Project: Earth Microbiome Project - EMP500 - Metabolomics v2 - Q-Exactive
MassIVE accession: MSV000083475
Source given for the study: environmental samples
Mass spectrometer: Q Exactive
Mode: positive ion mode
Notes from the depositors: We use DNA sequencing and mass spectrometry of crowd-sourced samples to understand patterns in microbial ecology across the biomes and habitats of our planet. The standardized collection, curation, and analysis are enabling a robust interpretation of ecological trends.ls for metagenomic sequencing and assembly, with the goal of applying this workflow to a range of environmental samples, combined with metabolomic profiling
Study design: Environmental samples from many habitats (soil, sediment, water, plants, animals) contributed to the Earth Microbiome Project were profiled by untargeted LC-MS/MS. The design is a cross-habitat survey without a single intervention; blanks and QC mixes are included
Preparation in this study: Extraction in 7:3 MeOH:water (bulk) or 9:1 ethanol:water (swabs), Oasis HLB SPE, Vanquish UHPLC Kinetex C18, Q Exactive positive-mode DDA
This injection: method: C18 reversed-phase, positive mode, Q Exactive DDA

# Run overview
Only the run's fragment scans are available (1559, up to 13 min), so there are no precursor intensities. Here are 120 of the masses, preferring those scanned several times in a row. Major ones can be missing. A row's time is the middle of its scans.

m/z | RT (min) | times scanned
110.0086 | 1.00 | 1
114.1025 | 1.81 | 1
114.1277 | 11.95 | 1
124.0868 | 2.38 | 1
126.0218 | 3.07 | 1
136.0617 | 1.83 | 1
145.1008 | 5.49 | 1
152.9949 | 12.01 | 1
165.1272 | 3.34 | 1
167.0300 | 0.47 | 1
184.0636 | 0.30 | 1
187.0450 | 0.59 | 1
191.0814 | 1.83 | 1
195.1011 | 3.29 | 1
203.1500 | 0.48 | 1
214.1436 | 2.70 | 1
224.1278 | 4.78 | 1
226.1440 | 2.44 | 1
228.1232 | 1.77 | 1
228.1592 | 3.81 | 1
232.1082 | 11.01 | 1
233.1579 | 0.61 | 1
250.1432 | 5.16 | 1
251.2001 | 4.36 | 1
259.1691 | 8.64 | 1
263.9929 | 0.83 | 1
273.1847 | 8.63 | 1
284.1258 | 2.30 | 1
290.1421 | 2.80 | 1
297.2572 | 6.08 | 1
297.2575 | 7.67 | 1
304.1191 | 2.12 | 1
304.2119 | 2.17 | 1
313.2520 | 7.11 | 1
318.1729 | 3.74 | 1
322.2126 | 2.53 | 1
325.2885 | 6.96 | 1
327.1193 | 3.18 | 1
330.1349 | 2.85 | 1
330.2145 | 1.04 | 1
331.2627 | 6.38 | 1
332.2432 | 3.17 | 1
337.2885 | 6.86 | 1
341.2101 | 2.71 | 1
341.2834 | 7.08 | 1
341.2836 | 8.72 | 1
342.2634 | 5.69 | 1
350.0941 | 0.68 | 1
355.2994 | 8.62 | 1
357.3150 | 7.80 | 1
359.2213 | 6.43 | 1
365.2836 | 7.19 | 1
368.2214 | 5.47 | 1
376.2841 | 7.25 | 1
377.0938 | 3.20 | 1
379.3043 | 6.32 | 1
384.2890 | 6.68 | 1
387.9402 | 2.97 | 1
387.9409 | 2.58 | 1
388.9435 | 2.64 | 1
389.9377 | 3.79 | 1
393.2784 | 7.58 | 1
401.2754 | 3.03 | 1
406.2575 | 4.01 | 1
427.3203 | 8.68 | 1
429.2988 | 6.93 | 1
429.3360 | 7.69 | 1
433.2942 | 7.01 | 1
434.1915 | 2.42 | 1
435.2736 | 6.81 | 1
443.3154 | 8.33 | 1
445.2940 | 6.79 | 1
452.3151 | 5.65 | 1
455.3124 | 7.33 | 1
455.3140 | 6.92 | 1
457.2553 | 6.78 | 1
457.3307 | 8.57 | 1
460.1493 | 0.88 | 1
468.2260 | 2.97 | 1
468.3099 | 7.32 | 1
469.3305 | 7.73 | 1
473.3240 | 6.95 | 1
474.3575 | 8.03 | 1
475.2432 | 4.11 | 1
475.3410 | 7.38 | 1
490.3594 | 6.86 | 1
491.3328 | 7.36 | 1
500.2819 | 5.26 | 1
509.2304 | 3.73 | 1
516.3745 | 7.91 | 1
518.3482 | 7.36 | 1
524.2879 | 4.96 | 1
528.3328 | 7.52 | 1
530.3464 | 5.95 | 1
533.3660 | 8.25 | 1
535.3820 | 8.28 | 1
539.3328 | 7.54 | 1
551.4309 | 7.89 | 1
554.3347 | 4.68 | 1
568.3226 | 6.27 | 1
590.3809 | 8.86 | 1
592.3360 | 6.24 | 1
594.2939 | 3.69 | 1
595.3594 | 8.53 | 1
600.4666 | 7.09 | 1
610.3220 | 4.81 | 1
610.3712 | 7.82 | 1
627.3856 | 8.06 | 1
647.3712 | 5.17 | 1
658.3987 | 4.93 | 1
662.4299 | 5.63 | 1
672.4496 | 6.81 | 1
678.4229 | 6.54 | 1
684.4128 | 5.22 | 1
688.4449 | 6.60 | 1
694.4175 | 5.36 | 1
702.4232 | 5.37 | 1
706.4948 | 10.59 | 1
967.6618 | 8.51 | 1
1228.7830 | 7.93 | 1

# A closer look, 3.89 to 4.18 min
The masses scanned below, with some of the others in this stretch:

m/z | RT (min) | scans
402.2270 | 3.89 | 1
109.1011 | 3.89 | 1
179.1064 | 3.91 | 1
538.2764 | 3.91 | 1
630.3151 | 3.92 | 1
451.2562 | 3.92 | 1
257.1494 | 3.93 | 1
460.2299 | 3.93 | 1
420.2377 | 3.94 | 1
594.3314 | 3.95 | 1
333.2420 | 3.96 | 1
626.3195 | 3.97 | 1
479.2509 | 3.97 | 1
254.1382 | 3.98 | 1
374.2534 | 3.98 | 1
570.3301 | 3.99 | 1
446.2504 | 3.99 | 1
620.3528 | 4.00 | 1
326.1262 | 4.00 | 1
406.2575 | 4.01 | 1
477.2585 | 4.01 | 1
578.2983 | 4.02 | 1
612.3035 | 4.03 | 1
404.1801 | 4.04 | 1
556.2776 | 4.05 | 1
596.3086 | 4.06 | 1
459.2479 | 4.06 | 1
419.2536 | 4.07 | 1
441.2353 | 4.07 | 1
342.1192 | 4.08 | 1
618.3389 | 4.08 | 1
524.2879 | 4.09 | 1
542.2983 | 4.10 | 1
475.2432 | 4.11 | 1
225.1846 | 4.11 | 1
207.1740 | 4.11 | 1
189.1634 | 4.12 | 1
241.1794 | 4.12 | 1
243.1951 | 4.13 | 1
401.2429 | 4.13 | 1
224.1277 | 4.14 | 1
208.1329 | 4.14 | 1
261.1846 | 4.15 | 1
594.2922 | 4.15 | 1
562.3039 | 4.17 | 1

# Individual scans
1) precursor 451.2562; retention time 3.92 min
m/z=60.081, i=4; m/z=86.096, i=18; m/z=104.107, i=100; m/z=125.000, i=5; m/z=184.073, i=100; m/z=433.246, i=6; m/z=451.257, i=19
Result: Ranked ion formulas (unconfirmed): C25H36N2NaO4+, score 0.24. Low-mass fragments fit 104.107 C5H14NO+, 86.096 C5H12N+. Often a marker: 104.107 (choline); isomers are possible.

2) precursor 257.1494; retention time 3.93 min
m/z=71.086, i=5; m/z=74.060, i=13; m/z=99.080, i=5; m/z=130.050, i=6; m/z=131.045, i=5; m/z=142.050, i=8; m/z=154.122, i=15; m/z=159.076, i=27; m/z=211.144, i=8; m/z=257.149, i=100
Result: Ion formula C12H21N2O4+; adduct and structure open. Confidence 0.99. Class: Carboxylic acids and derivatives.
Peak assignments: 71.086 C5H11+; 74.060 C3H8NO+; 99.080 C6H11O+; 130.050 C5H8NO3+; 131.045 C4H7N2O3+; 142.050 C6H8NO3+; 154.122 C9H16NO+; 159.076 C6H11N2O3+; 211.144 C11H19N2O2+; 257.149 precursor

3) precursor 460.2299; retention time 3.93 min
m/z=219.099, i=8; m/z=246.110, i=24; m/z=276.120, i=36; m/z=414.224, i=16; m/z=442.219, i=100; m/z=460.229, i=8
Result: Likely formula C23H35NO7 ([M+Na]+, ion C23H35NNaO7+). Confidence 0.82.
Peak assignments: 219.099 C11H16NaO3+; 246.110 C12H17NNaO3+; 276.120 C13H19NNaO4+; 414.224 C22H33NNaO5+; 442.219 C23H33NNaO6+; 460.229 precursor

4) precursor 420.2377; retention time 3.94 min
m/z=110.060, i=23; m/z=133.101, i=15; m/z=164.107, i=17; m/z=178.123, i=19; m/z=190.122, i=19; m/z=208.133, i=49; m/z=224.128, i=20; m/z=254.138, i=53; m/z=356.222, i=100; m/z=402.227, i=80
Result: Likely formula C23H33NO6 ([M+H]+, ion C23H34NO6+). Confidence 0.80.
Peak assignments: 110.060 C6H8NO+; 164.107 C10H14NO+; 178.123 C11H16NO+; 190.122 C12H16NO+; 208.133 C12H18NO2+; 224.128 C12H18NO3+; 254.138 C13H20NO4+; 356.222 C22H30NO3+; 402.227 C23H32NO5+

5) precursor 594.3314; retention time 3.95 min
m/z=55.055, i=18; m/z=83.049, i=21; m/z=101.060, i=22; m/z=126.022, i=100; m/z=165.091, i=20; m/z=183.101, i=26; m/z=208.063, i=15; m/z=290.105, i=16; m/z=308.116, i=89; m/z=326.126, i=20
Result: Best ion formula, uncertain: C28H52NO10S+. Confidence 0.81.
Peak assignments: 55.055 C4H7+; 83.049 C5H7O+; 101.060 C5H9O2+; 126.022 C2H8NO3S+; 165.091 C10H13O2+; 183.101 C10H15O3+; 208.063 C7H14NO4S+; 290.105 C12H20NO5S+; 308.116 C12H22NO6S+; 326.126 C12H24NO7S+

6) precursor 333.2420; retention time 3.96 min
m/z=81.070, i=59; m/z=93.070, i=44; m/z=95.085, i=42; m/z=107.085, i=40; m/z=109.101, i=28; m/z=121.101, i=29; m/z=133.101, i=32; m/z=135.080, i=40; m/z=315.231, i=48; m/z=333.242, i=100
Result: Mass differences fit H2O to 315.231. Low-mass fragments fit 135.080 C9H11O+, 109.101 C8H13+, 107.085 C8H11+, 95.085 C7H11+, 93.070 C7H9+, 81.070 C6H9+.

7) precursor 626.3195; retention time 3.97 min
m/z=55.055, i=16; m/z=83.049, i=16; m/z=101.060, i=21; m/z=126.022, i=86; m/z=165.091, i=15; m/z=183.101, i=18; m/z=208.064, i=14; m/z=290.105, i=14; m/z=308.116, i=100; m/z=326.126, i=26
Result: Low-mass fragments fit 101.060 C5H9O2+, 83.049 C5H7O+, 55.055 C4H7+.

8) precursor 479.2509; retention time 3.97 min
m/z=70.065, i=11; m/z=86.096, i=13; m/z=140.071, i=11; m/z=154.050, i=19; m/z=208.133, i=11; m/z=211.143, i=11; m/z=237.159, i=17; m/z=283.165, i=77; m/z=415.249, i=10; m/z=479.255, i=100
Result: Low-mass fragments fit 154.050 C7H8NO3+, 140.071 C7H10NO2+, 86.096 C5H12N+, 70.065 C4H8N+. Often a marker: 86.096 (leucine or isoleucine immonium); isomers are possible.

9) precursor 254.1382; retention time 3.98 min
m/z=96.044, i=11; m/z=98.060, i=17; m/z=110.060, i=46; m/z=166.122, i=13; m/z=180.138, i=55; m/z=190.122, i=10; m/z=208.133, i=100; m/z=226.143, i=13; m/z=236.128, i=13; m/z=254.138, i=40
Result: Ion formula C13H20NO4+; adduct and structure open. Confidence 1.00.
Peak assignments: 96.044 C5H6NO+; 98.060 C5H8NO+; 110.060 C6H8NO+; 166.122 C10H16NO+; 180.138 C11H18NO+; 190.122 C12H16NO+; 208.133 C12H18NO2+; 226.143 C12H20NO3+; 236.128 C13H18NO3+; 254.138 precursor

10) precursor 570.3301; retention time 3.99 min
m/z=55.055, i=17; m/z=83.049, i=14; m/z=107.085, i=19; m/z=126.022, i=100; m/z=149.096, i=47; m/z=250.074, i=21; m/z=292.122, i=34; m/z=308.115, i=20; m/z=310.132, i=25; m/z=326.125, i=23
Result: Ranked ion formulas (unconfirmed): C26H52NO10S+, score 0.09. Low-mass fragments fit 149.096 C10H13O+, 107.085 C8H11+, 83.049 C5H7O+, 55.055 C4H7+.

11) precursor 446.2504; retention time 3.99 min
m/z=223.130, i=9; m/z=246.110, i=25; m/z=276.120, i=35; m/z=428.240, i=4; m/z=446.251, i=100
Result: Likely formula C23H37NO6 ([M+Na]+, ion C23H37NNaO6+). Confidence 0.89.
Peak assignments: 223.130 C11H20NaO3+; 246.110 C12H17NNaO3+; 276.120 C13H19NNaO4+; 428.240 C23H35NNaO5+; 446.251 precursor

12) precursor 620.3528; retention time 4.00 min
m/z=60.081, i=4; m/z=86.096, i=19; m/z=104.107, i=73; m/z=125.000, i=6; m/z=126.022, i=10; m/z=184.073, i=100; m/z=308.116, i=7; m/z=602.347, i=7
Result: Best ion formula, uncertain: C30H55NO10P+. This scan alone may not settle the call. Confidence 0.70.
Peak assignments: 60.081 C3H10N+; 86.096 C5H12N+; 104.107 C5H14NO+; 125.000 C2H6O4P+; 184.073 C5H15NO4P+

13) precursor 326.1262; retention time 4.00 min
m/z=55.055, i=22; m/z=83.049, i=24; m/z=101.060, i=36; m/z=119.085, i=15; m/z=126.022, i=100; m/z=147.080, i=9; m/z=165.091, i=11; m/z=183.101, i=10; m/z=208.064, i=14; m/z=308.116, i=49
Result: Ion formula C12H24NO7S+; adduct and structure open. Confidence 0.93. Class: Fatty Acyls.
Peak assignments: 55.055 C4H7+; 83.049 C5H7O+; 101.060 C5H9O2+; 119.085 C9H11+; 126.022 C2H8NO3S+; 147.080 C10H11O+; 165.091 C10H13O2+; 183.101 C10H15O3+; 208.064 C7H14NO4S+; 308.116 C12H22NO6S+

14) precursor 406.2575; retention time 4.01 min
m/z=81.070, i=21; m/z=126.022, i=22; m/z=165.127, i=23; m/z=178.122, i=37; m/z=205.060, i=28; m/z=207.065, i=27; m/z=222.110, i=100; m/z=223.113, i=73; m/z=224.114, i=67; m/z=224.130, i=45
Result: Low-mass fragments fit 165.127 C11H17O+, 81.070 C6H9+.

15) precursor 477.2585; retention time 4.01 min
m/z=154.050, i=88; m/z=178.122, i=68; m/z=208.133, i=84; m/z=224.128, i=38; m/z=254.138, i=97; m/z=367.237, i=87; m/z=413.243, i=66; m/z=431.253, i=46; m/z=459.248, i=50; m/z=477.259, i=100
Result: Likely formula C25H36N2O7 ([M+H]+, ion C25H37N2O7+). Confidence 0.85.
Peak assignments: 154.050 C7H8NO3+; 178.122 C11H16NO+; 208.133 C12H18NO2+; 224.128 C12H18NO3+; 254.138 C13H20NO4+; 367.237 C23H31N2O2+; 413.243 C24H33N2O4+; 431.253 C24H35N2O5+; 459.248 C25H35N2O6+; 477.259 precursor

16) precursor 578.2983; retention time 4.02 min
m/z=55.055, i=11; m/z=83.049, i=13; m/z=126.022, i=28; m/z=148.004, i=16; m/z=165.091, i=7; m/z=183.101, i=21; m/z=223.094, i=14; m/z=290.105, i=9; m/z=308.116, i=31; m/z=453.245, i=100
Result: Low-mass fragments fit 83.049 C5H7O+, 55.055 C4H7+.

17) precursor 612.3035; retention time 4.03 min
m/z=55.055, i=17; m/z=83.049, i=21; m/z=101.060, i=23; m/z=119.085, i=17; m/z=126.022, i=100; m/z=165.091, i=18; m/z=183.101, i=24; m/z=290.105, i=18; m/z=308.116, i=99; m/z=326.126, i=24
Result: Ranked ion formulas (unconfirmed): C27H50NO12S+, score 0.76. If C27H50NO12S+: assigned ions: 326.126 C12H24NO7S+, 308.116 C12H22NO6S+, 290.105 C12H20NO5S+, 183.101 C10H15O3+, 165.091 C10H13O2+, 119.085 C9H11+, 101.060 C5H9O2+, 83.049 C5H7O+, 55.055 C4H7+.

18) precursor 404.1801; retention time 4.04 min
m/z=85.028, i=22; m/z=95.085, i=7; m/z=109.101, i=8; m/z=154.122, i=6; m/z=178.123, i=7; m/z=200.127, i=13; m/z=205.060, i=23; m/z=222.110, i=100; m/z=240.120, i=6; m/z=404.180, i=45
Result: Ranked ion formulas (unconfirmed): C16H32NNaO7P+, score 0.17. Low-mass fragments fit 109.101 C8H13+, 95.085 C7H11+, 85.028 C4H5O2+.

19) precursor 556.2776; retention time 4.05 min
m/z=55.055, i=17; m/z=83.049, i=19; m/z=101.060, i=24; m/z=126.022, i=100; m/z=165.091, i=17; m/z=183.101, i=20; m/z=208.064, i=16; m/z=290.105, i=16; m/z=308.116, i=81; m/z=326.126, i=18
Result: Ranked ion formulas (unconfirmed): C24H46NO11S+, score 0.85. If right, neutral C24H42O11S, [M+NH4]+. If C24H46NO11S+: fragment formulas: 326.126 C12H24NO7S+, 308.116 C12H22NO6S+, 290.105 C12H20NO5S+, 208.064 C7H14NO4S+, 183.101 C10H15O3+, 165.091 C10H13O2+, 101.060 C5H9O2+, 83.049 C5H7O+, 55.055 C4H7+.

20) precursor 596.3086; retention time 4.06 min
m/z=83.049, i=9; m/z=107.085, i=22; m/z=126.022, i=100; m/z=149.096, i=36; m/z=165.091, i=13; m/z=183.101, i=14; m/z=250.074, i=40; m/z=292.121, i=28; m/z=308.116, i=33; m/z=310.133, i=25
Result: Ranked ion formulas (unconfirmed): C27H50NO11S+, score 0.67. If C27H50NO11S+: fragment formulas: 310.133 C12H24NO6S+, 308.116 C12H22NO6S+, 292.121 C12H22NO5S+, 250.074 C9H16NO5S+, 183.101 C10H15O3+, 165.091 C10H13O2+, 149.096 C10H13O+, 107.085 C8H11+, 83.049 C5H7O+.

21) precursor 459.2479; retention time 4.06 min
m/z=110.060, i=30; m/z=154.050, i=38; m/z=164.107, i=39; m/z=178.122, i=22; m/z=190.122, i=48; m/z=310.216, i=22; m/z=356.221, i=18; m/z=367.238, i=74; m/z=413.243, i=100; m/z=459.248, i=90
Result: Comes out with scan 15, and the two masses fit one molecule, C25H36N2O7, as [M+H]+ there and [M+H-H2O]+ here. That would make the ion C25H35N2O6+.
Peak assignments: 110.060 C6H8NO+; 154.050 C7H8NO3+; 164.107 C10H14NO+; 178.122 C11H16NO+; 190.122 C12H16NO+; 310.216 C21H28NO+; 356.221 C22H30NO3+; 367.238 C23H31N2O2+; 413.243 C24H33N2O4+; 459.248 precursor

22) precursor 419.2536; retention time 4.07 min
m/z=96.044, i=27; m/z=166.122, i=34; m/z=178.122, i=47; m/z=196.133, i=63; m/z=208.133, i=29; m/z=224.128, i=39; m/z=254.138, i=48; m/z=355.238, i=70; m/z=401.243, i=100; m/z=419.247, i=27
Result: Likely formula C23H34N2O5 ([M+H]+, ion C23H35N2O5+). Confidence 0.77.
Peak assignments: 96.044 C5H6NO+; 166.122 C10H16NO+; 178.122 C11H16NO+; 196.133 C11H18NO2+; 208.133 C12H18NO2+; 224.128 C12H18NO3+; 254.138 C13H20NO4+; 355.238 C22H31N2O2+; 401.243 C23H33N2O4+

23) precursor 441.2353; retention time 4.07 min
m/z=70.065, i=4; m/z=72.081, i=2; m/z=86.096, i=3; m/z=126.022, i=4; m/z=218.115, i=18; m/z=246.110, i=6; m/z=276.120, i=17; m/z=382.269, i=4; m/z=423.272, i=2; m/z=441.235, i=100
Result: Appears at about the same time as scan 22, and together they fit one molecule, C23H34N2O5, as [M+H]+ there and [M+Na]+ here. The ion is then C23H34N2NaO5+.
Peak assignments: 70.065 C4H8N+; 72.081 C4H10N+; 86.096 C5H12N+; 218.115 C11H17NNaO2+; 246.110 C12H17NNaO3+; 276.120 C13H19NNaO4+; 441.235 precursor

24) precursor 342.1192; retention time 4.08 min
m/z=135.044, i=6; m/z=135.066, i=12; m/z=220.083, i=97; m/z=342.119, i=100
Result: [M+H]+ of C16H15N5O4; a weak lead is clathridine A, CN1C(=O)N=C(Nc2nc(Cc3ccc4c(c3)OCO4)cn2C)C1=O or something close to it. Confidence 0.50.
Peak assignments: 135.044 C8H7O2+; 135.066 C6H7N4+; 220.083 C9H10N5O2+; 342.119 precursor
Possible structures for C16H15N5O4 [M+H]+ (probability): clathridine A, CN1C(=O)N=C(Nc2nc(Cc3ccc4c(c3)OCO4)cn2C)C1=O, p=0.33; CNC1=NC(=Nc2nc(Cc3ccc4c(c3)OCO4)cn2C)C(=O)O1, p=0.20; something else, p=0.47

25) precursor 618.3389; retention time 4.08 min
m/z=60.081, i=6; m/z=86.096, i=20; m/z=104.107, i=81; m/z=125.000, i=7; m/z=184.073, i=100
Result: Likely formula C30H52NO10P ([M+H]+, ion C30H53NO10P+). Confidence 0.75. Class: Glycerophospholipids.
Peak assignments: 60.081 C3H10N+; 86.096 C5H12N+; 104.107 C5H14NO+; 125.000 C2H6O4P+; 184.073 C5H15NO4P+

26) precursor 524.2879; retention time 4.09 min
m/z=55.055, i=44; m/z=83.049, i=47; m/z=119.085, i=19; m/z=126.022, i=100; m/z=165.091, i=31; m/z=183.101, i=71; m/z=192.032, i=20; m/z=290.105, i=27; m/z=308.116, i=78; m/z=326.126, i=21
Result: Ranked ion formulas (unconfirmed): C24H46NO9S+, score 0.42. Low-mass fragments fit 119.085 C9H11+, 83.049 C5H7O+, 55.055 C4H7+.

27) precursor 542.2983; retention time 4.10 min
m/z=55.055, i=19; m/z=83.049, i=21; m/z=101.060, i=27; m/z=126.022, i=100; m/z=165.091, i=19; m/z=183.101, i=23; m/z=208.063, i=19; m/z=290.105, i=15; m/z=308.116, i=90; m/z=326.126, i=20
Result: Ranked ion formulas (unconfirmed): C24H48NO10S+, score 0.82. If C24H48NO10S+: assigned product ions: 326.126 C12H24NO7S+, 308.116 C12H22NO6S+, 290.105 C12H20NO5S+, 208.063 C7H14NO4S+, 183.101 C10H15O3+, 165.091 C10H13O2+, 101.060 C5H9O2+, 83.049 C5H7O+, 55.055 C4H7+.

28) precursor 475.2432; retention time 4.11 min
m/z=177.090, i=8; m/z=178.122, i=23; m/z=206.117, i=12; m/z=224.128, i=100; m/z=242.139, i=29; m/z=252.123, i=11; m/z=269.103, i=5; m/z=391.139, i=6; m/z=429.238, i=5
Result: Best ion formula, uncertain: C25H35N2O7+. Confidence 0.86.
Peak assignments: 177.090 C11H13O2+; 178.122 C11H16NO+; 206.117 C12H16NO2+; 224.128 C12H18NO3+; 242.139 C12H20NO4+; 252.123 C13H18NO4+; 429.238 C24H33N2O5+

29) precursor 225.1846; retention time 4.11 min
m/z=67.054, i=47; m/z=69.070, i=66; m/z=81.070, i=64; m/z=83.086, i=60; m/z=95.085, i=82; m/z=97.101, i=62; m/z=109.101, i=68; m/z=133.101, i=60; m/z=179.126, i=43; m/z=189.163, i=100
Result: Level 3: related to the [M+H-H2O]+ ion of 16-hydroxypalmitic acid, O=C(O)CCCCCCCCCCCCCCCO, with -C2H6 (-30.0470 Da). Ion formula C14H25O2+. The link is tentative.
Peak assignments: 67.054 C5H7+; 69.070 C5H9+; 81.070 C6H9+; 83.086 C6H11+; 95.085 C7H11+; 97.101 C7H13+; 109.101 C8H13+; 189.163 C14H21+

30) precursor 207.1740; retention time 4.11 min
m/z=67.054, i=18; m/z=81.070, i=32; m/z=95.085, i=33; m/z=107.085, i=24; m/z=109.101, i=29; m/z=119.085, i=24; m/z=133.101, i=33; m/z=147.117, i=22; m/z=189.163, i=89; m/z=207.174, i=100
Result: Ion formula C14H23O+; adduct and structure open. Confidence 1.00.
Peak assignments: 67.054 C5H7+; 81.070 C6H9+; 95.085 C7H11+; 107.085 C8H11+; 109.101 C8H13+; 119.085 C9H11+; 147.117 C11H15+; 189.163 C14H21+; 207.174 precursor

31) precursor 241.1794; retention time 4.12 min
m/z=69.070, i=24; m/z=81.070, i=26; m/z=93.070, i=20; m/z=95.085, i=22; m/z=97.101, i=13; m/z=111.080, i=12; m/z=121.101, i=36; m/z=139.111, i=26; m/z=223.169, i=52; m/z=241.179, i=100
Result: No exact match. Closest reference: FA 18:1;O2 ([M+H-H2O]+ 297.2424), shifted by -56.0626 (-C4H8). Ion formula C14H25O3+. The link is tentative.
Peak assignments: 69.070 C5H9+; 81.070 C6H9+; 93.070 C7H9+; 95.085 C7H11+; 97.101 C7H13+; 111.080 C7H11O+; 139.111 C9H15O+; 223.169 C14H23O2+; 241.179 precursor

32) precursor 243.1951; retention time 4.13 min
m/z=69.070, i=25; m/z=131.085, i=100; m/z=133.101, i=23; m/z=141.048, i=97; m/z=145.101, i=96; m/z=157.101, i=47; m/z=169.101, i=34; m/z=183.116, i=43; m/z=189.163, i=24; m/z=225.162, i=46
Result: Mass differences fit 3 H2O to 189.163. Low-mass fragments fit 69.070 C5H9+.

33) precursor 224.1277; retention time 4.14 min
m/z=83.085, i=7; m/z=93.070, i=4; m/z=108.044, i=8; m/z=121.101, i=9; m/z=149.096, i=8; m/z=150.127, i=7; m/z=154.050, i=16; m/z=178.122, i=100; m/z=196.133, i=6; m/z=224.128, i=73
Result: Ion formula C12H18NO3+; adduct and structure open. Confidence 1.00. Class: Carboxylic acids and derivatives.
Peak assignments: 83.085 C6H11+; 93.070 C7H9+; 108.044 C6H6NO+; 149.096 C10H13O+; 150.127 C10H16N+; 154.050 C7H8NO3+; 178.122 C11H16NO+; 196.133 C11H18NO2+; 224.128 precursor

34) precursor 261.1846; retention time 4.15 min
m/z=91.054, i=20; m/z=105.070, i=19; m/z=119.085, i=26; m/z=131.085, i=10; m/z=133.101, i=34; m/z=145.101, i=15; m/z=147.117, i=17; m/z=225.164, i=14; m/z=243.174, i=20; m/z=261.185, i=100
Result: Ion formula C17H25O2+; adduct and structure open. Confidence 0.99.
Peak assignments: 91.054 C7H7+; 105.070 C8H9+; 119.085 C9H11+; 131.085 C10H11+; 145.101 C11H13+; 147.117 C11H15+; 225.164 C17H21+; 243.174 C17H23O+; 261.185 precursor

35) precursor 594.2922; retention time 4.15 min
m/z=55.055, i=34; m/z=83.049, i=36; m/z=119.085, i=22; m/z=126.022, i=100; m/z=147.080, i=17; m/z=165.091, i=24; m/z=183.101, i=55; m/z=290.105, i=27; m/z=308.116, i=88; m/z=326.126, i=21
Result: Best ion formula, uncertain: C27H48NO11S+. Confidence 0.63.
Peak assignments: 55.055 C4H7+; 83.049 C5H7O+; 119.085 C9H11+; 126.022 C2H8NO3S+; 147.080 C10H11O+; 165.091 C10H13O2+; 183.101 C10H15O3+; 290.105 C12H20NO5S+; 308.116 C12H22NO6S+; 326.126 C12H24NO7S+

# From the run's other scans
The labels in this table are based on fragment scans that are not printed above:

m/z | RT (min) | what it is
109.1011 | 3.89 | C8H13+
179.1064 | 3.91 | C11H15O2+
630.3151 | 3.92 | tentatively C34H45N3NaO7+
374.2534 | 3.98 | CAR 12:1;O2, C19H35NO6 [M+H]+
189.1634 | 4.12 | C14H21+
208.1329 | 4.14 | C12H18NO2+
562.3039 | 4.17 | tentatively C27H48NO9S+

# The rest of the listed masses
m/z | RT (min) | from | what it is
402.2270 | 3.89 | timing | probably [M+H-H2O]+ of the molecule that gives 420.2377 (C23H33NO6)
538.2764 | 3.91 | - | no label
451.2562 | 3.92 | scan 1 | no label
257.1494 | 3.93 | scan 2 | C12H21N2O4+
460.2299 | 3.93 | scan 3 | probably C23H35NO7 [M+Na]+
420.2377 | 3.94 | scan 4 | probably C23H33NO6 [M+H]+
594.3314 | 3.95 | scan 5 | tentatively C28H52NO10S+
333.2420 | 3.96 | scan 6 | no label
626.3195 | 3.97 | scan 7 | no label
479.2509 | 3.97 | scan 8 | no label
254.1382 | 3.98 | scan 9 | C13H20NO4+
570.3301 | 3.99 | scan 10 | no label
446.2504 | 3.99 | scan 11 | probably C23H37NO6 [M+Na]+
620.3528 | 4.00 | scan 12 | tentatively C30H55NO10P+
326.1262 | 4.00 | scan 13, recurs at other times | C12H24NO7S+ (perhaps background, or a peak's tail)
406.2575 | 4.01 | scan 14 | no label
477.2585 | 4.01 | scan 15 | probably C25H36N2O7 [M+H]+
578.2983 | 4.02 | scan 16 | no label
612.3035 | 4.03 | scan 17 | no label
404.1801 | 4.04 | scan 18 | no label
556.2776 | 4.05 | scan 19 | no label
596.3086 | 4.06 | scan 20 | no label
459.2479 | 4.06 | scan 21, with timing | probably [M+H-H2O]+ of the molecule that gives 477.2585 (C25H36N2O7)
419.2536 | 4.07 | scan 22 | probably C23H34N2O5 [M+H]+
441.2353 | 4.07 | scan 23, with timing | probably [M+Na]+ of the molecule that gives 419.2536 (C23H34N2O5)
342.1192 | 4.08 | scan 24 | tentatively clathridine A or an isomer, C16H15N5O4 [M+H]+
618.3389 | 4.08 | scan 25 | probably C30H52NO10P [M+H]+
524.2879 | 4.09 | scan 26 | no label
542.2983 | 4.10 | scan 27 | no label
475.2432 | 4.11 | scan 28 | tentatively C25H35N2O7+
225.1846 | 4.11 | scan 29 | C14H25O2+
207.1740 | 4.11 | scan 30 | C14H23O+
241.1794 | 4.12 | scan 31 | C14H25O3+
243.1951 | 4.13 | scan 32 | no label
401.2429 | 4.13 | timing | probably [M+H-H2O]+ of the molecule that gives 419.2536 (C23H34N2O5)
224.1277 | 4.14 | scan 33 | C12H18NO3+
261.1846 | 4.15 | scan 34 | C17H25O2+
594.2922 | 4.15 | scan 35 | tentatively C27H48NO11S+

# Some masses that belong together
- At 3.94 min, 2 masses probably come from one molecule, C23H33NO6: 420.2377 [M+H]+ and 402.2270 [M+H-H2O]+.
- At 4.01 min, 2 masses probably come from one molecule, C25H36N2O7: 477.2585 [M+H]+ and 459.2479 [M+H-H2O]+.
- At 4.07 min, 3 masses probably come from one molecule, C23H34N2O5: 419.2536 [M+H]+, 441.2353 [M+Na]+ and 401.2429 [M+H-H2O]+.